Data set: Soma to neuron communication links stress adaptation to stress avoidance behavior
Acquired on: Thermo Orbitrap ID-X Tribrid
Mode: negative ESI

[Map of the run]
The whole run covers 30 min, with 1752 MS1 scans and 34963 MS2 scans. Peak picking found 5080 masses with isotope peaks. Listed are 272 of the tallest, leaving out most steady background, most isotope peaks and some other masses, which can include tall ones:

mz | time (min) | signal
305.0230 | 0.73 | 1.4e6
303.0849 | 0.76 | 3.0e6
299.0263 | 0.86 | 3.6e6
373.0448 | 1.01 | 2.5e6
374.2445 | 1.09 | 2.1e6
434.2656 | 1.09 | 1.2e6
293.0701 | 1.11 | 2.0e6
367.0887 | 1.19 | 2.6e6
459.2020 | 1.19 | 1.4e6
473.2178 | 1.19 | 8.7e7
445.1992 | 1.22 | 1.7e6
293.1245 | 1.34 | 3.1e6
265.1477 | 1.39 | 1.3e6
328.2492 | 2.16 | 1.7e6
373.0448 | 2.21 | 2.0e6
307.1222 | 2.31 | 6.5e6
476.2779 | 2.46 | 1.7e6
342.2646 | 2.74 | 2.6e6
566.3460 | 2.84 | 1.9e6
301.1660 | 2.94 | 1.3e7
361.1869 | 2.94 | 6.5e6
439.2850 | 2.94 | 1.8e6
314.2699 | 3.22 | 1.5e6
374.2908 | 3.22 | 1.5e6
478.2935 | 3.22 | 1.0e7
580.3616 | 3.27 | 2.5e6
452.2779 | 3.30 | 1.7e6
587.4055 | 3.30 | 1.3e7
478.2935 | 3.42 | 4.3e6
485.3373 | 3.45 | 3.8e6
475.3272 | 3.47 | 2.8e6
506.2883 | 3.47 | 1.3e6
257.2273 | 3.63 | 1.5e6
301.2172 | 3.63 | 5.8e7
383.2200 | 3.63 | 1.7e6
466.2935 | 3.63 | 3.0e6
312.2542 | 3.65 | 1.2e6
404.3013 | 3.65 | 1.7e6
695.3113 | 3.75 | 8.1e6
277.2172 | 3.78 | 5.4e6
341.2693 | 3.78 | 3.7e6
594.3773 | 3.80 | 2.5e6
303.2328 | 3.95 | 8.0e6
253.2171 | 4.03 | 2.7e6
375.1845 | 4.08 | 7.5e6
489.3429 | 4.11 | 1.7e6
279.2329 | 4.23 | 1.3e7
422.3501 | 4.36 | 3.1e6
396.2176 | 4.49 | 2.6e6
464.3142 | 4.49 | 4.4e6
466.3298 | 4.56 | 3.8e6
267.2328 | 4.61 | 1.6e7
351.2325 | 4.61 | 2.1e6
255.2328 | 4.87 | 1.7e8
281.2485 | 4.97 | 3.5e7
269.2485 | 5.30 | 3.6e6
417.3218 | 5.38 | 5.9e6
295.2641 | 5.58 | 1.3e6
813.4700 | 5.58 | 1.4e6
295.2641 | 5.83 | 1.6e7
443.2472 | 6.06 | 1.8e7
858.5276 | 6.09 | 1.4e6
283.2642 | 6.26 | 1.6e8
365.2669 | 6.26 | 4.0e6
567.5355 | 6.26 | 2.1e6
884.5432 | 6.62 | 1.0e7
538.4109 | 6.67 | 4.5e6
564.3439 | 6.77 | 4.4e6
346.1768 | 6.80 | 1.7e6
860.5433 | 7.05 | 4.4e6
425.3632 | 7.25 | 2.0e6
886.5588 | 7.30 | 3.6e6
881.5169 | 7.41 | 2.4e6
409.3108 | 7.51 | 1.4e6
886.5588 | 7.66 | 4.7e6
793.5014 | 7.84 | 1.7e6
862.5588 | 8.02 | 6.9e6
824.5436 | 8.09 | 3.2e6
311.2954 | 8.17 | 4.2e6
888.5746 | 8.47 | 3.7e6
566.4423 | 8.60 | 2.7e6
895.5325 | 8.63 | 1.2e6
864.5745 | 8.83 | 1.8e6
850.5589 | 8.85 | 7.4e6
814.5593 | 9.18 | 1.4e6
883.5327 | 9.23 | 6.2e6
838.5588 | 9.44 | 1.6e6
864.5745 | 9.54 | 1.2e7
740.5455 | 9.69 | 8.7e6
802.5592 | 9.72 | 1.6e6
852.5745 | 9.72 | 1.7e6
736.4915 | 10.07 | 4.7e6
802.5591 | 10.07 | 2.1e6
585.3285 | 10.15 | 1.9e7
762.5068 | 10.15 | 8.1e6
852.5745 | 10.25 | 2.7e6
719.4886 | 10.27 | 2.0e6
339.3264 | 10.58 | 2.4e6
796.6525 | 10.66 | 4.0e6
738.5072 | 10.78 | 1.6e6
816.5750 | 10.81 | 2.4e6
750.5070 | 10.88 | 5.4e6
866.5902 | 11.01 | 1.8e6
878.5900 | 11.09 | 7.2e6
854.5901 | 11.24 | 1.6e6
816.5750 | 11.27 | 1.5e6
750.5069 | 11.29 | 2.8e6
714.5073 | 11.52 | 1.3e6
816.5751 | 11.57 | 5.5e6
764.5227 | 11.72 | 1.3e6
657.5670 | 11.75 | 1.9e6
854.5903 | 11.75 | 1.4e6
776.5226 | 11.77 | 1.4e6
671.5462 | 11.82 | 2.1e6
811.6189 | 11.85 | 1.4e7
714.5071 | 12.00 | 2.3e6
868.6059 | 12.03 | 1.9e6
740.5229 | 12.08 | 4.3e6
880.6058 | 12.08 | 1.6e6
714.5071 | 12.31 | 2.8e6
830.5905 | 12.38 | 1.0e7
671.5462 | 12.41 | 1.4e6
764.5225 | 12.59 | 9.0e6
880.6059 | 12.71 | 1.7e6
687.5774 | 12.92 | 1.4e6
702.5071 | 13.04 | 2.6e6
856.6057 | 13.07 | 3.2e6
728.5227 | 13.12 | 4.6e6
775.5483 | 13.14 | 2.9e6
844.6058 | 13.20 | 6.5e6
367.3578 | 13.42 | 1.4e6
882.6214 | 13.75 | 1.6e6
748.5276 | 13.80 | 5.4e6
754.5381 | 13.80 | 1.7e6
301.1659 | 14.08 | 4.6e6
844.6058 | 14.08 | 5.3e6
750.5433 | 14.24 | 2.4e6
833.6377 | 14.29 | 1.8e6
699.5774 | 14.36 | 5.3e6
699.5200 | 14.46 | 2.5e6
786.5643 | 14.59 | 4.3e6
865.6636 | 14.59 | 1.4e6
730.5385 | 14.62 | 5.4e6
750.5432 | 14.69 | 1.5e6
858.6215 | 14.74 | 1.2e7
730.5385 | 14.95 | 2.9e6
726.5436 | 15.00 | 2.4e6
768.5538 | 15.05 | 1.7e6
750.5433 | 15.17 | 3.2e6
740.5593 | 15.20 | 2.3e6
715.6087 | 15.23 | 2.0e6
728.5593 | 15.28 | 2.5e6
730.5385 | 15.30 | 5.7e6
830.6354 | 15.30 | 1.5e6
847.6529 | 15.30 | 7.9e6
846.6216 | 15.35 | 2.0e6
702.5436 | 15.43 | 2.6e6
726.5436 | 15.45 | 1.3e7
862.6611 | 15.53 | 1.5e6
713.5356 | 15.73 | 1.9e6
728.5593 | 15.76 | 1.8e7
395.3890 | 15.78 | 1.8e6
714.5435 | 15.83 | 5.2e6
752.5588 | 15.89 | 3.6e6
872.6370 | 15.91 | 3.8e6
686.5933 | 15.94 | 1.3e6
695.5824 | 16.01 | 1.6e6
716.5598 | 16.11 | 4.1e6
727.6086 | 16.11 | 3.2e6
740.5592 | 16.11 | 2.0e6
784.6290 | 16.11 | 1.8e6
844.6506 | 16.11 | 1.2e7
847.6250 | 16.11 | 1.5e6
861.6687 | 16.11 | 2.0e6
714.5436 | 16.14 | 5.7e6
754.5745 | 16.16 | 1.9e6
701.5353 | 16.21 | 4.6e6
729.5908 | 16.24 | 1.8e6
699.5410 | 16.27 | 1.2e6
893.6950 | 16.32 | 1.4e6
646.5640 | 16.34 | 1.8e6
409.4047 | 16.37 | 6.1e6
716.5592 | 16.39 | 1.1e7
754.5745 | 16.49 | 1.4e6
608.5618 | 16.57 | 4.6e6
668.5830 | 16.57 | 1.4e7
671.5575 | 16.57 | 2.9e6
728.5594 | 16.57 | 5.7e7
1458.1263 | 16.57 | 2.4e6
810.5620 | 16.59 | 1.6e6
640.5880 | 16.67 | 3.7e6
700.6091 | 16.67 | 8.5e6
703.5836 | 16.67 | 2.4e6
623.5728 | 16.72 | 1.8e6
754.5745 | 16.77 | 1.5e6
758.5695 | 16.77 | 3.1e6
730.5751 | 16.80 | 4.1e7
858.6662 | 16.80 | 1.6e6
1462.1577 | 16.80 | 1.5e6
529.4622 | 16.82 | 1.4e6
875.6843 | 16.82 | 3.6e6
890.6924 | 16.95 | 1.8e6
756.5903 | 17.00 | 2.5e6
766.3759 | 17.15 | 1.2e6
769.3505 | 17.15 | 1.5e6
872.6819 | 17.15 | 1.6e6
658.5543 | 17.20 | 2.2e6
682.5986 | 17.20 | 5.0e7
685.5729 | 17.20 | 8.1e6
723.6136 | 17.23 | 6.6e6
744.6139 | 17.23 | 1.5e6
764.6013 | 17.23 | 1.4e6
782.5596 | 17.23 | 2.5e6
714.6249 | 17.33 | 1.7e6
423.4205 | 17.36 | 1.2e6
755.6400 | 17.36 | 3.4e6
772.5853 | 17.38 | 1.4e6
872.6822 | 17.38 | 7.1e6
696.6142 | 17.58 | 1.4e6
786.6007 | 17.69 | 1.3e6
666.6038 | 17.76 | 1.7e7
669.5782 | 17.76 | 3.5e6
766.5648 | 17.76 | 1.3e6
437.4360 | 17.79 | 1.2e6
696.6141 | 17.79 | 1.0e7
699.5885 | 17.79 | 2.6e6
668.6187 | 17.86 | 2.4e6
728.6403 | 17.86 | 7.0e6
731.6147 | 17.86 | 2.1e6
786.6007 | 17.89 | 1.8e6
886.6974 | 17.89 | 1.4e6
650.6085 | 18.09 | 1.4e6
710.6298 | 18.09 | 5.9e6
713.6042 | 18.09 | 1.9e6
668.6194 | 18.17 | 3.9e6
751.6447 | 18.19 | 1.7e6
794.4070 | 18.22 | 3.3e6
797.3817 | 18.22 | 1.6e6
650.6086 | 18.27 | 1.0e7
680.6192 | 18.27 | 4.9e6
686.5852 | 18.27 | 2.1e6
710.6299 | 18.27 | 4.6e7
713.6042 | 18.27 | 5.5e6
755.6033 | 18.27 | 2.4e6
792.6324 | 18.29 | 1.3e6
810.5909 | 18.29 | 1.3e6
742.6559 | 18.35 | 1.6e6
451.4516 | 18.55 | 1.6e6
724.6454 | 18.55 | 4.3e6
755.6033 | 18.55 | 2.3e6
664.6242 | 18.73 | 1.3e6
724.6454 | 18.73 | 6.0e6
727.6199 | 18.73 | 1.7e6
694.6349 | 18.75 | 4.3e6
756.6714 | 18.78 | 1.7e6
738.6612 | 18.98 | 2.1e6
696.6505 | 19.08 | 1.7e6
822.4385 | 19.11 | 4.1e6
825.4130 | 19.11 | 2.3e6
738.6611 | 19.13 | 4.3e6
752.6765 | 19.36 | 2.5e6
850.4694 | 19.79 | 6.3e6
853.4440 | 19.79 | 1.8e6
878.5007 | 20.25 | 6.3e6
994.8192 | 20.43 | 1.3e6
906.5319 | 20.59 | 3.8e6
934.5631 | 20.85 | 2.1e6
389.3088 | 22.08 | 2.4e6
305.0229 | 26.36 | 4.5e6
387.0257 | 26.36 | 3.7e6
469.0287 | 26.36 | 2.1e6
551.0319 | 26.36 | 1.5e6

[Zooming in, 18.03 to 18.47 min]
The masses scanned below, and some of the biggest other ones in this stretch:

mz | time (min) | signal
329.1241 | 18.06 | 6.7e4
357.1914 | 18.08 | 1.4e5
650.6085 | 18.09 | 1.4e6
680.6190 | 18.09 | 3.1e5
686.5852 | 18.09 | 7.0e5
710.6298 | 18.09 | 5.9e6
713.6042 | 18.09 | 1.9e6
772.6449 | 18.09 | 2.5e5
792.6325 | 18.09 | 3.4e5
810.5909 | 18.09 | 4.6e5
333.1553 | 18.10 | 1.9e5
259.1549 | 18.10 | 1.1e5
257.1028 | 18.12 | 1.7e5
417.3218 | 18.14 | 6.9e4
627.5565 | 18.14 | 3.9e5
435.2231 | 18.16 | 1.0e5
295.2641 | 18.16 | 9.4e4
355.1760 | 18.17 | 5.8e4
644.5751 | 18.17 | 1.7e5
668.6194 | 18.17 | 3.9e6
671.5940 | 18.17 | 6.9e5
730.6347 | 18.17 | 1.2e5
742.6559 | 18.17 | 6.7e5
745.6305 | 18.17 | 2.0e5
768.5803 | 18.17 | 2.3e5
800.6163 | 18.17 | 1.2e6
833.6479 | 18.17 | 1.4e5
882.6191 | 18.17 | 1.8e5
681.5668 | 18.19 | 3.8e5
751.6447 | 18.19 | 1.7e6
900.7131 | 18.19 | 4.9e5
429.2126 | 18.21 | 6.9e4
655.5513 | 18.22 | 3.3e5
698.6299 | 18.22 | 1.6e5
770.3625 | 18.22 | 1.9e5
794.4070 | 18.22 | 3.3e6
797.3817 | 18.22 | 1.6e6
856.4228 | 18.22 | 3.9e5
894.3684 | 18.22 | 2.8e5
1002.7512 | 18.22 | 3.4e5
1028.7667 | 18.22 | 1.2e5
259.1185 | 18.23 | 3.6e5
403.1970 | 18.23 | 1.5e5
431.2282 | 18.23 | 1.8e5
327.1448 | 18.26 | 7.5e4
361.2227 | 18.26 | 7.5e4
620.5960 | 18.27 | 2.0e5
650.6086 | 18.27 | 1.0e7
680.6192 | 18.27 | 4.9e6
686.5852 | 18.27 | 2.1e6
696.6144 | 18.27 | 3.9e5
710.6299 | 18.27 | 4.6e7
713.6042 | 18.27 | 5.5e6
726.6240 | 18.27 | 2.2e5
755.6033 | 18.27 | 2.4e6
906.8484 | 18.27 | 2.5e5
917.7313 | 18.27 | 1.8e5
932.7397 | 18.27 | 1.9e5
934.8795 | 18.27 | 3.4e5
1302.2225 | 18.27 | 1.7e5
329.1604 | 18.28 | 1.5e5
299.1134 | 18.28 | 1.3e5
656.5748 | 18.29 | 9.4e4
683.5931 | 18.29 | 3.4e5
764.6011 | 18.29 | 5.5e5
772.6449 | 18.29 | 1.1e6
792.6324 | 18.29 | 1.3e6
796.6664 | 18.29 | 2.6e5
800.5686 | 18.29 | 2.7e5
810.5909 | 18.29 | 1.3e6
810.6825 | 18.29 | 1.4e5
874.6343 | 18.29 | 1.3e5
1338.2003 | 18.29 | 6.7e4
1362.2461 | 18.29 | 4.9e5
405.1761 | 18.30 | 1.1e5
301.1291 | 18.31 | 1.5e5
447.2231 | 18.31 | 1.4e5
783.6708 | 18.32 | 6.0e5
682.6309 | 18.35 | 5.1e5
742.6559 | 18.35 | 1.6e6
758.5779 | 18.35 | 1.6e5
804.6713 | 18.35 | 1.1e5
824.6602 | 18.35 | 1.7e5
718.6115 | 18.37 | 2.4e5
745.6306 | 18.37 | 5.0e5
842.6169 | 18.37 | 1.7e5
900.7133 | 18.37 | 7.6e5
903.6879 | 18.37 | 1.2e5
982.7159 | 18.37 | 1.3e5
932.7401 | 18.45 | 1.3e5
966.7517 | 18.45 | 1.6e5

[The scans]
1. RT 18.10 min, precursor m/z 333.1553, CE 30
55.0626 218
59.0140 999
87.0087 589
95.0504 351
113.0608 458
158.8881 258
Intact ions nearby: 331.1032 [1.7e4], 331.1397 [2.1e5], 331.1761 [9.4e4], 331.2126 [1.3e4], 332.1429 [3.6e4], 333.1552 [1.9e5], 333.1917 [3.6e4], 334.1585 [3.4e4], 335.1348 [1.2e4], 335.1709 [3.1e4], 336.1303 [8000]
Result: Composition C15H25O8-; not identified further. (p = 0.95).
Fragment ions: 59.0140: C2H3O2-; 87.0087: C3H3O3-; 95.0504: C6H7O-; 113.0608: C6H9O2-

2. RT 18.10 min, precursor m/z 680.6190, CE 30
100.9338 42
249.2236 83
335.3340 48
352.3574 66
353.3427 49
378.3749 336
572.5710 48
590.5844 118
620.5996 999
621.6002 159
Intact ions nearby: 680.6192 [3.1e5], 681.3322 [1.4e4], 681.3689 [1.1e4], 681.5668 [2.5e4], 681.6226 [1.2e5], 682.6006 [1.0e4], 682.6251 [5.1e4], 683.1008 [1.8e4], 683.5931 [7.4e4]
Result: Likely formula C40H79NO3 ([M+CH3COO]-, ion C42H82NO5-). (p = 0.99). Class: Sphingolipids.
Fragment ions: 352.3574: C23H46NO-; 353.3427: C23H45O2-; 378.3749: C25H48NO-; 620.5996: C40H78NO3-

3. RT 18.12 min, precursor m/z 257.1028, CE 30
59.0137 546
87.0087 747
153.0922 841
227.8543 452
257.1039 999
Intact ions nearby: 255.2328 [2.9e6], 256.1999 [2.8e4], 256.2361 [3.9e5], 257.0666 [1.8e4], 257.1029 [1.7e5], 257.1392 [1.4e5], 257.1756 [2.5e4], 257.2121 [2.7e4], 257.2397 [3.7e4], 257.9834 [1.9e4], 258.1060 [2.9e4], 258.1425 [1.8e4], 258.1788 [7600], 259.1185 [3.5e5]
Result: Composition C12H17O6-; not identified further. (p = 0.95).
Candidates for C12H18O6 [M-H]-, with the chance of each: 7% bis(2-methylprop-2-enyl) 2,3-dihydroxybutanedioate, C=C(C)COC(=O)C(O)C(O)C(=O)OCC(=C)C; 5% 3,5-diacetyloxy-4-methylcyclohexane-1-carboxylic acid, CC(=O)OC1CC(C(=O)O)CC(OC(C)=O)C1C; 88% something else
Fragment ions: 59.0137: C2H3O2-; 87.0087: C3H3O3-; 153.0922: C9H13O2-; 257.1039: C12H17O6- precursor

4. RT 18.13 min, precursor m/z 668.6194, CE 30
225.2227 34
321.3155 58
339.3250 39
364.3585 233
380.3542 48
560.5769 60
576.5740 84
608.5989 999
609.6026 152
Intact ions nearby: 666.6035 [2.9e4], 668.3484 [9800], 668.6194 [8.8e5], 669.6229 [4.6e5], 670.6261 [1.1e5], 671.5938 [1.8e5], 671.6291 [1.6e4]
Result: Composition C41H82NO5-; not identified further. (p = 1.00).
Fragment ions: 321.3155: C22H41O-; 364.3585: C24H46NO-; 380.3542: C24H46NO2-; 560.5769: C38H74NO-; 576.5740: C38H74NO2-; 608.5989: C39H78NO3-

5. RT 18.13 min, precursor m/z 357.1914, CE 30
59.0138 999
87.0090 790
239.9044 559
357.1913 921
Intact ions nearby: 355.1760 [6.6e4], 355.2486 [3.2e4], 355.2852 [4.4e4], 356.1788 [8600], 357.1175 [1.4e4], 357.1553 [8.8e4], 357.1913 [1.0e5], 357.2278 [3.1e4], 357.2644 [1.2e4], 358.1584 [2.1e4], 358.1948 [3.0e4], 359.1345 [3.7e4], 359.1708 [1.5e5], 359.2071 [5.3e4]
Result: Composition C18H29O7-; not identified further. (p = 0.93).
Fragment ions: 59.0138: C2H3O2-; 87.0090: C3H3O3-; 357.1913: C18H29O7- precursor

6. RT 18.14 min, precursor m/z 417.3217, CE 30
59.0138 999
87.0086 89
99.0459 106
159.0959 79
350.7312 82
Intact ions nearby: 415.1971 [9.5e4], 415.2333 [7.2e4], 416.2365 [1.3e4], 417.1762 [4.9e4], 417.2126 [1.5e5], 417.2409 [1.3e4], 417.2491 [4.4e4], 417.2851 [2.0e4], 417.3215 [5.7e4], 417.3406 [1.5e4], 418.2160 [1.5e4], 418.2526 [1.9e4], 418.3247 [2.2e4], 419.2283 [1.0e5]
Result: Composition C23H45O6-; not identified further. (p = 0.97).
Fragment ions: 59.0138: C2H3O2-; 87.0086: C3H3O3-; 99.0459: C5H7O2-

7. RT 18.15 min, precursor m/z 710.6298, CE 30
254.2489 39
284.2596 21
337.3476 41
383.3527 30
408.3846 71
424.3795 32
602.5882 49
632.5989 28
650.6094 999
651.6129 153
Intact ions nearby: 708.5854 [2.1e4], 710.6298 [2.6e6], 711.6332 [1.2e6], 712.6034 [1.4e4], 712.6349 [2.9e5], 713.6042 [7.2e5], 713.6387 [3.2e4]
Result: Composition C43H84NO6-; not identified further. (p = 1.00).
Fragment ions: 337.3476: C23H45O-; 408.3846: C26H50NO2-; 602.5882: C40H76NO2-; 650.6094: C41H80NO4-

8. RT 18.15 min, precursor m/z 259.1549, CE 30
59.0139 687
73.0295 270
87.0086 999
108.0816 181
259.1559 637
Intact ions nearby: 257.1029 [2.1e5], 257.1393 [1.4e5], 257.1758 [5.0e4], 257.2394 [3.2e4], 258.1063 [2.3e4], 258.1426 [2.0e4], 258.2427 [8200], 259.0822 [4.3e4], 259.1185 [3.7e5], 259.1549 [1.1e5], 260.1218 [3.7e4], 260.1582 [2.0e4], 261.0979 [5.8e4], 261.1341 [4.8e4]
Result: Composition C13H23O5-; not identified further. (p = 0.99).
Fragment ions: 59.0139: C2H3O2-; 73.0295: C3H5O2-; 87.0086: C3H3O3-; 259.1559: C13H23O5- precursor

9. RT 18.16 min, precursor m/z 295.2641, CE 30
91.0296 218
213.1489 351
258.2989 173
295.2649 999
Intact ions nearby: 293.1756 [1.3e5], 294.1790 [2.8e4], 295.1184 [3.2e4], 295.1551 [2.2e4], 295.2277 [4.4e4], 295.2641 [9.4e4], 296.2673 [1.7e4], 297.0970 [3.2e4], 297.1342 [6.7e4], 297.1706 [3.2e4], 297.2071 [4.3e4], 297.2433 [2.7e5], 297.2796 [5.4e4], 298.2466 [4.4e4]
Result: Composition C19H35O2-; not identified further. May be an in-source fragment. The spectrum may be mixed.

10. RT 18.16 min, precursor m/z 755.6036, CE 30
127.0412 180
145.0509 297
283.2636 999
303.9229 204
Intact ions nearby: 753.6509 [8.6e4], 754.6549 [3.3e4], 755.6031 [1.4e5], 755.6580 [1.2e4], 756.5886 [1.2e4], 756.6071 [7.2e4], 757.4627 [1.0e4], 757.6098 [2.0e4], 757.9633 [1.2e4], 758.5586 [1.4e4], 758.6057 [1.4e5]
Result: Tentative composition C44H83O9-. A better scan would help confirm this. (p = 0.69).
Fragment ions: 145.0509: C6H9O4-; 283.2636: C18H35O2-

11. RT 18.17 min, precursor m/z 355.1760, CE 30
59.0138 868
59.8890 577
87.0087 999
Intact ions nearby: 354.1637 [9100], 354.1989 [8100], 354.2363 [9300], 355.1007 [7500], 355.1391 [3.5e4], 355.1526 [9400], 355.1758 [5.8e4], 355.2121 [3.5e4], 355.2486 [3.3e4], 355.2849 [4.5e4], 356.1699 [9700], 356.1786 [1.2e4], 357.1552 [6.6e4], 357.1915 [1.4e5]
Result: Tentative composition C18H27O7-. (p = 0.64) The spectrum may be mixed.
Fragment ions: 59.0138: C2H3O2-; 87.0087: C3H3O3-

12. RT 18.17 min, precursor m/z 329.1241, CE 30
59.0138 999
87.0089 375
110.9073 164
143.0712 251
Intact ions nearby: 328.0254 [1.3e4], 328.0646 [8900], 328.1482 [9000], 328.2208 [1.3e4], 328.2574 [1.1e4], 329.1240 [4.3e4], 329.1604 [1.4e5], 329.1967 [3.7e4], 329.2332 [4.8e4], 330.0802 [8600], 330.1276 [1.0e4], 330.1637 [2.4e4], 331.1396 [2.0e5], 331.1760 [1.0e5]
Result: Tentative composition C15H21O8-. A better scan would help confirm this. (p = 0.88) The spectrum may be mixed.
Fragment ions: 59.0138: C2H3O2-; 87.0089: C3H3O3-; 143.0712: C7H11O3-

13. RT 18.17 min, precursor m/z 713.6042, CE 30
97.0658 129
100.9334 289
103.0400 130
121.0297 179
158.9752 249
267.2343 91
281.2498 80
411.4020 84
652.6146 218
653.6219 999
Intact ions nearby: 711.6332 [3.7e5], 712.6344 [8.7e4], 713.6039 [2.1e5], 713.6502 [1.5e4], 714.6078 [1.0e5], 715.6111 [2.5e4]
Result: Appears at about the same time as scan 7, and together they fit one molecule, C41H81NO4, as [M+CH3COO]- there and [M+NO3]- here. Going by this scan only: Formula candidates: C41H81N2O7- 0.63. Under C41H81N2O7-: assigned product ions: 121.0297 C7H5O2-, 103.0400 C4H7O3-, 97.0658 C6H9O-. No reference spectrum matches.

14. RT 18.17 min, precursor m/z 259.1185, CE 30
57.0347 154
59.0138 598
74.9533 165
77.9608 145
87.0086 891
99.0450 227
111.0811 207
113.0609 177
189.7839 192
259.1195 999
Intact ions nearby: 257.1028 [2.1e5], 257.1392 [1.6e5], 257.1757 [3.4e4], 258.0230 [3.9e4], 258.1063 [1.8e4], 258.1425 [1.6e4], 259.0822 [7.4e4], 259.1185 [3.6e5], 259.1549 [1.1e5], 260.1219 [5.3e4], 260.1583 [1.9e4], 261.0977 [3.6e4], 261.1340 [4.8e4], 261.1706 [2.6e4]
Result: Composition C12H19O6-; not identified further. (p = 1.00).
Fragment ions: 57.0347: C3H5O-; 59.0138: C2H3O2-; 87.0086: C3H3O3-; 99.0450: C5H7O2-; 111.0811: C7H11O-; 113.0609: C6H9O2-; 259.1195: C12H19O6- precursor

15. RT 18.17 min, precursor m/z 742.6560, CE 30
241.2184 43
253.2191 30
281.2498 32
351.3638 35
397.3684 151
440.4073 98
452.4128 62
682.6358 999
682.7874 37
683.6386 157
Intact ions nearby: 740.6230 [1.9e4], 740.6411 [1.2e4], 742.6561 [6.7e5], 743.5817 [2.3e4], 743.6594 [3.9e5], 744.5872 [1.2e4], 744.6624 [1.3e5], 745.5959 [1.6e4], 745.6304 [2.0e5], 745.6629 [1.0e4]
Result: [M+CH3COO]- of Cer 42:0;O4, C42H85NO5. (p = 0.99).
Fragment ions: 397.3684: C25H49O3-; 682.6358: C42H84NO5-

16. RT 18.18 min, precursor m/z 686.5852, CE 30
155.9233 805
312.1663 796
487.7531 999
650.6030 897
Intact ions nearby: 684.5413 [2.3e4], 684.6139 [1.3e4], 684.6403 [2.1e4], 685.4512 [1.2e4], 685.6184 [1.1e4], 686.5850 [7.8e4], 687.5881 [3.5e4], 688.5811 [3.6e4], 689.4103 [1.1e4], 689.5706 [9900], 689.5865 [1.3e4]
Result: Likely inorganic or metal-containing ion. (p = 0.65)

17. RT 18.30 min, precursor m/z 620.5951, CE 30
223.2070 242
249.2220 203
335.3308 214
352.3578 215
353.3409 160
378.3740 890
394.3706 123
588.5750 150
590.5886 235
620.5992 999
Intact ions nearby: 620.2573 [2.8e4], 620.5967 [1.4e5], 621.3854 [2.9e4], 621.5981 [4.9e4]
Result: [M-H]- of Cer 40:1;O2, C40H79NO3. (p = 0.92).
Fragment ions: 223.2070: C15H27O-; 249.2220: C17H29O-; 352.3578: C23H46NO-; 378.3740: C25H48NO-; 590.5886: C39H76NO2-; 620.5992: C40H78NO3- precursor

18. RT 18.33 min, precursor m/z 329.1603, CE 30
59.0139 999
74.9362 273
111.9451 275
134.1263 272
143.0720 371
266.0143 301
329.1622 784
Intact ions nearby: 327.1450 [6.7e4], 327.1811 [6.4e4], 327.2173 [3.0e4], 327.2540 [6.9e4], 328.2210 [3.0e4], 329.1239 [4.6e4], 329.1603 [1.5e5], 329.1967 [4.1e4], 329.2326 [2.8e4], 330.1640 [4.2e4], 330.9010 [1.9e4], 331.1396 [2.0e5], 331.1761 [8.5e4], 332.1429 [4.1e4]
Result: Tentative composition C16H25O7-. A better scan would help confirm this. (p = 0.83).
Fragment ions: 59.0139: C2H3O2-; 143.0720: C7H11O3-; 329.1622: C16H25O7- precursor

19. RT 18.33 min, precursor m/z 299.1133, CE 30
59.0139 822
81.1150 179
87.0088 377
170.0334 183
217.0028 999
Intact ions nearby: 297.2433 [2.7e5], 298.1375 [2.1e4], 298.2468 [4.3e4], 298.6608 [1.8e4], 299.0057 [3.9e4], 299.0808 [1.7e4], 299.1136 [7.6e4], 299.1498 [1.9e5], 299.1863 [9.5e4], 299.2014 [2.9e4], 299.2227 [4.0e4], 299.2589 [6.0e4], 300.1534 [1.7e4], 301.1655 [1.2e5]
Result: Tentative composition C14H19O7-. A better scan would help confirm this. The spectrum may be mixed.

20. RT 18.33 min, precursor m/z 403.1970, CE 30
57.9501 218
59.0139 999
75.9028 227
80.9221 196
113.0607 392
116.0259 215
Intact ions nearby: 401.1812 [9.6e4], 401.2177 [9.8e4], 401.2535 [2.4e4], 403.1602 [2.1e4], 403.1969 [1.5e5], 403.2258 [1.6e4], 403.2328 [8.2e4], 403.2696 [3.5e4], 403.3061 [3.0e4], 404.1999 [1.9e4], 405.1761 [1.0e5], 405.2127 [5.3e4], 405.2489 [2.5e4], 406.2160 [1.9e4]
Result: Composition C19H31O9-; not identified further. A better scan would help confirm this. (p = 0.97) The spectrum may be mixed.
Fragment ions: 59.0139: C2H3O2-; 113.0607: C6H9O2-

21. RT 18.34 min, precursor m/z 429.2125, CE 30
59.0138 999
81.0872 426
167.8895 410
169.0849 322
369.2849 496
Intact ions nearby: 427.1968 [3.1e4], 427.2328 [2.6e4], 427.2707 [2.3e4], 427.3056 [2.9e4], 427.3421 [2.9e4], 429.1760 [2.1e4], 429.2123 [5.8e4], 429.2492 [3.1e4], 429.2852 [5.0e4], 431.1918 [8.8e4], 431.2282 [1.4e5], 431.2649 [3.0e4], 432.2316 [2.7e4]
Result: Tentative composition C21H33O9-. Another ion of the same compound would help confirm this. Much of the strong signal is not assigned to this ion. The spectrum may be mixed.

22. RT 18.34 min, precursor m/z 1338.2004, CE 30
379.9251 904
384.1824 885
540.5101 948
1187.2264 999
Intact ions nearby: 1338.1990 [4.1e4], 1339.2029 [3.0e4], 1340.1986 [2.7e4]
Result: Tentative composition C82H162ClN2O8-. Another ion of the same compound would help confirm this.

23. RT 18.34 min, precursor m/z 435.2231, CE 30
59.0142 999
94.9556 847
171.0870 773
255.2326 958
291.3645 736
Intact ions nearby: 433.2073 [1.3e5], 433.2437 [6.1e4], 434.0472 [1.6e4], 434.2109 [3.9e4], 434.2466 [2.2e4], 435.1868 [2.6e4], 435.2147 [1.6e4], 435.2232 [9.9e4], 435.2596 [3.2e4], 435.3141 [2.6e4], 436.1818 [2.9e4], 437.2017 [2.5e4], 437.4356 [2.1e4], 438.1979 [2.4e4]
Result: Tentative composition C20H35O10-. A better scan would help confirm this. Much of the strong signal is not assigned to this ion. The spectrum may be mixed.

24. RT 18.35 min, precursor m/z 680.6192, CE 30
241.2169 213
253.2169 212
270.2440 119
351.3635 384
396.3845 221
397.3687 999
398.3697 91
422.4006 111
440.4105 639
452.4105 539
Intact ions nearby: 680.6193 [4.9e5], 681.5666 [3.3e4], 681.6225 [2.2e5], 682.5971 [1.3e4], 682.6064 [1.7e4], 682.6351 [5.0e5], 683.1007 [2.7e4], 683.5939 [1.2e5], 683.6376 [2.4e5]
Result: Likely formula C42H83NO5 ([M-H]-, ion C42H82NO5-). (p = 0.96).
Fragment ions: 241.2169: C15H29O2-; 253.2169: C16H29O2-; 270.2440: C16H32NO2-; 351.3635: C24H47O-; 396.3845: C25H50NO2-; 397.3687: C25H49O3-; 422.4006: C27H52NO2-; 440.4105: C27H54NO3-; 452.4105: C28H54NO3-

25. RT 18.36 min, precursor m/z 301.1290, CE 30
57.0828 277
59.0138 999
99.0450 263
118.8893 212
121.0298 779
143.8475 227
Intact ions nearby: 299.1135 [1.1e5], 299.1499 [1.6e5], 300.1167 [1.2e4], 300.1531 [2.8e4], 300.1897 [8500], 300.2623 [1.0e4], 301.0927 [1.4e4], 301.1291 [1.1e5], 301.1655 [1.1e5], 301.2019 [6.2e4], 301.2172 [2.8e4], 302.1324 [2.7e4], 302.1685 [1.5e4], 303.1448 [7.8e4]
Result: Composition C14H21O7-; not identified further. A better scan would help confirm this. (p = 0.94) The spectrum may be mixed.
Fragment ions: 59.0138: C2H3O2-; 99.0450: C5H7O2-; 121.0298: C7H5O2-

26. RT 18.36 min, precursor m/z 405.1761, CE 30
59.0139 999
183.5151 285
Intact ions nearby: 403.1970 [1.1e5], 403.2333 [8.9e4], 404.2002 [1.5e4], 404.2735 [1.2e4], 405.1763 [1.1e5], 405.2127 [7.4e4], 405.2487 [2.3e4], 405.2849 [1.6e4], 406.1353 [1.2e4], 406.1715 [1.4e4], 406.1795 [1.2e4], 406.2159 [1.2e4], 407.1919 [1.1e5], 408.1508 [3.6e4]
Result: Tentative composition C18H29O10-. A better scan would help confirm this. (p = 0.84) The spectrum may be mixed.
Fragment ions: 59.0139: C2H3O2-

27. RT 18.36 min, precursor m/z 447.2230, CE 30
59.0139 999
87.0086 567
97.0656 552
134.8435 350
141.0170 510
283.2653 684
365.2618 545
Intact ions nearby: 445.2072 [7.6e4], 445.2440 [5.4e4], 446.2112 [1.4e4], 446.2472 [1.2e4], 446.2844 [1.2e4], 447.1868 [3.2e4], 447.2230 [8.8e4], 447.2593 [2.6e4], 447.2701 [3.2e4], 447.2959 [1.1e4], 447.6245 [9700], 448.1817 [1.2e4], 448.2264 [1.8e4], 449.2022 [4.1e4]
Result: Tentative composition C21H35O10-. A better scan would help confirm this. (p = 0.88) The spectrum may be mixed.
Fragment ions: 59.0139: C2H3O2-; 87.0086: C3H3O3-; 97.0656: C6H9O-

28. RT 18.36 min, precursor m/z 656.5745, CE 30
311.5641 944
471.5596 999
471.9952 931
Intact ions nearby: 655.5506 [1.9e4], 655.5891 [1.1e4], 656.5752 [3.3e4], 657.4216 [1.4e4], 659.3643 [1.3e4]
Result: Tentative composition C40H79ClNO3-. Another ion of the same compound would help confirm this. Much of the strong signal is not assigned to this ion.

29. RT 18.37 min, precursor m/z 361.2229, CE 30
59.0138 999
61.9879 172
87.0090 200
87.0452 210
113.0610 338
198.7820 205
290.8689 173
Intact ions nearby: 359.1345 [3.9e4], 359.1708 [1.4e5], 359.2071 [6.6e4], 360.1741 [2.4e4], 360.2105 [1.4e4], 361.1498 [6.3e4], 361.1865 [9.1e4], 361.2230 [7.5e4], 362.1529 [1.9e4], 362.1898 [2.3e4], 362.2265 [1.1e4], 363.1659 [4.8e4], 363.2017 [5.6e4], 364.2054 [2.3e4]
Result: Tentative composition C18H33O7-. (p = 0.57) The spectrum may be mixed.
Fragment ions: 59.0138: C2H3O2-; 87.0090: C3H3O3-; 87.0452: C4H7O2-; 113.0610: C6H9O2-

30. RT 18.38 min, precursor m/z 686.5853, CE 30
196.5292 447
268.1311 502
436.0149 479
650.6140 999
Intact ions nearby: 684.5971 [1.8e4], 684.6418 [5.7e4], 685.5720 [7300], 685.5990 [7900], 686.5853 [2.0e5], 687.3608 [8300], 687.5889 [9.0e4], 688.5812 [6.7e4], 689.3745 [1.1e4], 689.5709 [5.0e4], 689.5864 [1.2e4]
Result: Composition C41H81ClNO4-; not identified further. Another ion of the same compound would help confirm this.

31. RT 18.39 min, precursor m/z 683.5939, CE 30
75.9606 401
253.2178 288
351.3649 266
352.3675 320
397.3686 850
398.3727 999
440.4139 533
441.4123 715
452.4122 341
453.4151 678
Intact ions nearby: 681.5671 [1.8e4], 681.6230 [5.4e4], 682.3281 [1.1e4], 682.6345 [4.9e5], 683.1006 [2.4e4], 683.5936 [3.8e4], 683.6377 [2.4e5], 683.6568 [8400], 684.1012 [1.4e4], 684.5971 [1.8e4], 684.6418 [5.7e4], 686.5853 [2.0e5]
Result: Comes out with scan 28, and the two masses fit one molecule, C40H79NO3, as [M+Cl]- there and [M+NO3]- here. From this scan alone: Likely inorganic or metal-containing ion. A better scan would help confirm this. (p = 0.78) The spectrum may be mixed.

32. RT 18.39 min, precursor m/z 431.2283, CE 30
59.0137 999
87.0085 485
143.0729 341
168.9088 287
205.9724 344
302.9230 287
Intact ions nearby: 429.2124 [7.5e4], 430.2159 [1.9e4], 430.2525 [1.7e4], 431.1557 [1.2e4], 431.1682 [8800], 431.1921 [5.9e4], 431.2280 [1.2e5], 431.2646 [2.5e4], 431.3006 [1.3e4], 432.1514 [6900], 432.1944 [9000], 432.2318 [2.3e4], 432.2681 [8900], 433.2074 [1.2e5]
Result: Composition C21H35O9-; not identified further. A better scan would help confirm this. (p = 0.95).
Fragment ions: 59.0137: C2H3O2-; 87.0085: C3H3O3-

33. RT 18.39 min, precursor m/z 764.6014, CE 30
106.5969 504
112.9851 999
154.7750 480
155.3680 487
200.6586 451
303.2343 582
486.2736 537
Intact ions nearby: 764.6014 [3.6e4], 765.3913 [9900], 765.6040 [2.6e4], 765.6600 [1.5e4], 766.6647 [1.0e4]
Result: Comes out with scan 30, and together they fit one molecule, C41H81NO4, as [M+Cl]- there and [M+CF3COO]- here. The ion is then C43H81F3NO6-.

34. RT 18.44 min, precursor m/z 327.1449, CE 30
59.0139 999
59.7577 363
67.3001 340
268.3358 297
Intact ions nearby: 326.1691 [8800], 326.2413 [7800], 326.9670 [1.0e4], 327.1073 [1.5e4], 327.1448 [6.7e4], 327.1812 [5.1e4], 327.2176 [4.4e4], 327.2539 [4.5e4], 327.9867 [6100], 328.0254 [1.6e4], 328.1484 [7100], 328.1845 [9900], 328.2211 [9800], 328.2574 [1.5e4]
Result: Tentative composition C16H23O7-. A better scan would help confirm this. (p = 0.83) The spectrum may be mixed.
Fragment ions: 59.0139: C2H3O2-

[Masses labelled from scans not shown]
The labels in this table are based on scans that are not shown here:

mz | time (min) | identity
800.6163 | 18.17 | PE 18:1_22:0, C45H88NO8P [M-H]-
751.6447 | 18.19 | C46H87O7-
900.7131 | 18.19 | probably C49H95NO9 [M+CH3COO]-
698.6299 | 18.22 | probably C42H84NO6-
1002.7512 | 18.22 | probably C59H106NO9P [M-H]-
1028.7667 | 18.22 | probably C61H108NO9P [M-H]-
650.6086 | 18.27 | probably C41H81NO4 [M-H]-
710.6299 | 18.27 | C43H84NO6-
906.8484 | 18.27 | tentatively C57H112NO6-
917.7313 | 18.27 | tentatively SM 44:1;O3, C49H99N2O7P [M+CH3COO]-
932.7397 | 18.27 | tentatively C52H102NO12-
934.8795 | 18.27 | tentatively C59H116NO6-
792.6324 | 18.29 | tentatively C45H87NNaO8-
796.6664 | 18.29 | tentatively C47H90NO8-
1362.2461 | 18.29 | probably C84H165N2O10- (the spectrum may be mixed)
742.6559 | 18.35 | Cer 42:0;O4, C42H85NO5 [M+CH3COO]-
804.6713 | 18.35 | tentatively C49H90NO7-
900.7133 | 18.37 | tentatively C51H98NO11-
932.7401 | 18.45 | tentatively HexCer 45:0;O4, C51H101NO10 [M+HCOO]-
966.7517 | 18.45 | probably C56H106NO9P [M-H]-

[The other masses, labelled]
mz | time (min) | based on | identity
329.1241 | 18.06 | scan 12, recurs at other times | tentatively C15H21O8- (the spectrum may be mixed) (perhaps background, or a peak's tail)
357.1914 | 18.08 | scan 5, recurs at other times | C18H29O7- (perhaps background, or a peak's tail)
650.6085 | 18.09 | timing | probably [M-H]- of the molecule that gives 710.6298 (C41H81NO4)
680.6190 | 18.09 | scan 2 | probably C40H79NO3 [M+CH3COO]-
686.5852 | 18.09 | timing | probably [M+Cl]- of the molecule that gives 710.6298 (C41H81NO4)
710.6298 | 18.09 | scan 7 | C43H84NO6-, which with 650.6085, 686.5852 and 713.6042 fits [M+CH3COO]- of C41H81NO4
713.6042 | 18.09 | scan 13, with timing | probably [M+NO3]- of the molecule that gives 710.6298 (C41H81NO4)
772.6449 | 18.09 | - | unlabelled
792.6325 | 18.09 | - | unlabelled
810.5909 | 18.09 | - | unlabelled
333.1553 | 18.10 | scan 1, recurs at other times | C15H25O8- (perhaps background, or a peak's tail)
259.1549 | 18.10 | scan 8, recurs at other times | C13H23O5- (perhaps background, or a peak's tail)
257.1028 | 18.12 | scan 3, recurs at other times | C12H17O6- (perhaps background, or a peak's tail)
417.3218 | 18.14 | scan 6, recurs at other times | C23H45O6- (perhaps background, or a peak's tail)
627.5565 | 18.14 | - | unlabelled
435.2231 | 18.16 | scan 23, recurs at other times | tentatively C20H35O10- (the spectrum may be mixed) (perhaps background, or a peak's tail)
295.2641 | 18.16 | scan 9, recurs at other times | probably C19H35O2- (the spectrum may be mixed) (perhaps background, or a peak's tail)
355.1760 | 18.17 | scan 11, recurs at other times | tentatively C18H27O7- (the spectrum may be mixed) (perhaps background, or a peak's tail)
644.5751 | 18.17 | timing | probably [M+Cl]- of the molecule that gives 668.6194 (C39H79NO3)
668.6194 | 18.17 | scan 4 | C41H82NO5-, which with 644.5751 and 671.5940 fits [M+CH3COO]- of C39H79NO3
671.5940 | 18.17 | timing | probably [M+NO3]- of the molecule that gives 668.6194 (C39H79NO3)
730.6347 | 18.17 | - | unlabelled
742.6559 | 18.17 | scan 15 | Cer 42:0;O4, C42H85NO5 [M+CH3COO]-
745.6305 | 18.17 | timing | probably [M+NO3]- of the molecule that gives 742.6559 (Cer 42:0;O4)
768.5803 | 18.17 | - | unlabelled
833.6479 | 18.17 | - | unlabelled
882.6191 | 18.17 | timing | probably [M-H+CH3COONa]- of the molecule that gives 800.6163 (PE 18:1_22:0)
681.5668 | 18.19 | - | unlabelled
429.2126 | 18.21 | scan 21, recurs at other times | tentatively C21H33O9- (the spectrum may be mixed) (perhaps background, or a peak's tail)
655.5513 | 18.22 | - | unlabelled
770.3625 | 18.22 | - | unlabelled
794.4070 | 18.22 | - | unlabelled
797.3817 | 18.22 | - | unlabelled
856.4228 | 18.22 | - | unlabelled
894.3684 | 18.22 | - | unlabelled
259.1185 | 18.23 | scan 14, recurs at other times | C12H19O6- (perhaps background, or a peak's tail)
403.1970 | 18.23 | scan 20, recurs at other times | probably C19H31O9- (the spectrum may be mixed) (perhaps background, or a peak's tail)
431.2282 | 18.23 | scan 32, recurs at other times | probably C21H35O9- (perhaps background, or a peak's tail)
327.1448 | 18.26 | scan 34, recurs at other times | tentatively C16H23O7- (the spectrum may be mixed) (perhaps background, or a peak's tail)
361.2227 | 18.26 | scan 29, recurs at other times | tentatively C18H33O7- (the spectrum may be mixed) (perhaps background, or a peak's tail)
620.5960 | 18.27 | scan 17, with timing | probably [M-H]- of the molecule that gives 656.5748 (tentatively C40H79NO3)
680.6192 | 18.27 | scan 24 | probably C42H83NO5 [M-H]-
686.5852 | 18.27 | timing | probably [M+Cl]- of the molecule that gives 650.6086 (C41H81NO4)
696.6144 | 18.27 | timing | probably [M+HCOO]- of the molecule that gives 650.6086 (C41H81NO4)
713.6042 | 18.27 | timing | probably [M+NO3]- of the molecule that gives 650.6086 (C41H81NO4)
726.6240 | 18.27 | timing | probably [M+HCOO]- of the molecule that gives 680.6192 (C42H83NO5)
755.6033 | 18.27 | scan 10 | tentatively C44H83O9-
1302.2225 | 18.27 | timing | probably [2M-H]- of the molecule that gives 650.6086 (C41H81NO4)
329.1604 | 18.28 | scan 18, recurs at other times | tentatively C16H25O7- (perhaps background, or a peak's tail)
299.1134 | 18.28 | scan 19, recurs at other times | tentatively C14H19O7- (the spectrum may be mixed) (perhaps background, or a peak's tail)
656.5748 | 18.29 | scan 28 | tentatively C40H79ClNO3- (the spectrum may be mixed), which with 620.5960 and 683.5931 fits [M+Cl]- of C40H79NO3
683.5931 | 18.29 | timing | probably [M+NO3]- of the molecule that gives 656.5748 (tentatively C40H79NO3)
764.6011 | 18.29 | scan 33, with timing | probably [M+CF3COO]- of the molecule that gives 650.6086 (C41H81NO4)
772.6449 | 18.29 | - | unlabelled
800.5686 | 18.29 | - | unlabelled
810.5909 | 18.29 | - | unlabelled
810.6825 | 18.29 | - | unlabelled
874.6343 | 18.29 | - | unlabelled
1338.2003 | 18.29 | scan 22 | tentatively C82H162ClN2O8-
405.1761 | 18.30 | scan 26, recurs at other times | tentatively C18H29O10- (the spectrum may be mixed) (perhaps background, or a peak's tail)
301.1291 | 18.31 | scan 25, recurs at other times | probably C14H21O7- (the spectrum may be mixed) (perhaps background, or a peak's tail)
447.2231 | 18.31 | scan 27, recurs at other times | tentatively C21H35O10- (the spectrum may be mixed) (perhaps background, or a peak's tail)
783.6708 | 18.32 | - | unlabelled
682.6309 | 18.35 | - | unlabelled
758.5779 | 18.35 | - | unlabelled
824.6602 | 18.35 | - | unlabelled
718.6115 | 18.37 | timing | probably [M+Cl]- of the molecule that gives 742.6559 (Cer 42:0;O4)
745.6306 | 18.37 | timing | probably [M+NO3]- of the molecule that gives 742.6559 (Cer 42:0;O4)
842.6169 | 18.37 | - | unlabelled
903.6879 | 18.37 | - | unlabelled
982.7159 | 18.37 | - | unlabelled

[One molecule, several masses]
- At 18.09 min, 4 masses probably come from one molecule, C41H81NO4: 710.6298 [M+CH3COO]-, 650.6085 [M-H]-, 686.5852 [M+Cl]- and 713.6042 [M+NO3]-.
- At 18.17 min, 2 masses probably come from one molecule, Cer 42:0;O4 (C42H85NO5): 742.6559 [M+CH3COO]- and 745.6305 [M+NO3]-.
- At 18.17 min, 2 masses probably come from one molecule, PE 18:1_22:0 (C45H88NO8P): 800.6163 [M-H]- and 882.6191 [M-H+CH3COONa]-.
- At 18.17 min, 3 masses probably come from one molecule, C39H79NO3: 668.6194 [M+CH3COO]-, 644.5751 [M+Cl]- and 671.5940 [M+NO3]-.
- At 18.27 min, 2 masses probably come from one molecule, C42H83NO5: 680.6192 [M-H]- and 726.6240 [M+HCOO]-.
- At 18.27 min, 6 masses probably come from one molecule, C41H81NO4: 650.6086 [M-H]-, 696.6144 [M+HCOO]-, 686.5852 [M+Cl]-, 713.6042 [M+NO3]-, 764.6011 [M+CF3COO]- and 1302.2225 [2M-H]-.
- At 18.29 min, 3 masses probably come from one molecule, C40H79NO3: 656.5748 [M+Cl]-, 620.5960 [M-H]- and 683.5931 [M+NO3]-.
- At 18.35 min, 3 masses probably come from one molecule, Cer 42:0;O4 (C42H85NO5): 742.6559 [M+CH3COO]-, 718.6115 [M+Cl]- and 745.6306 [M+NO3]-.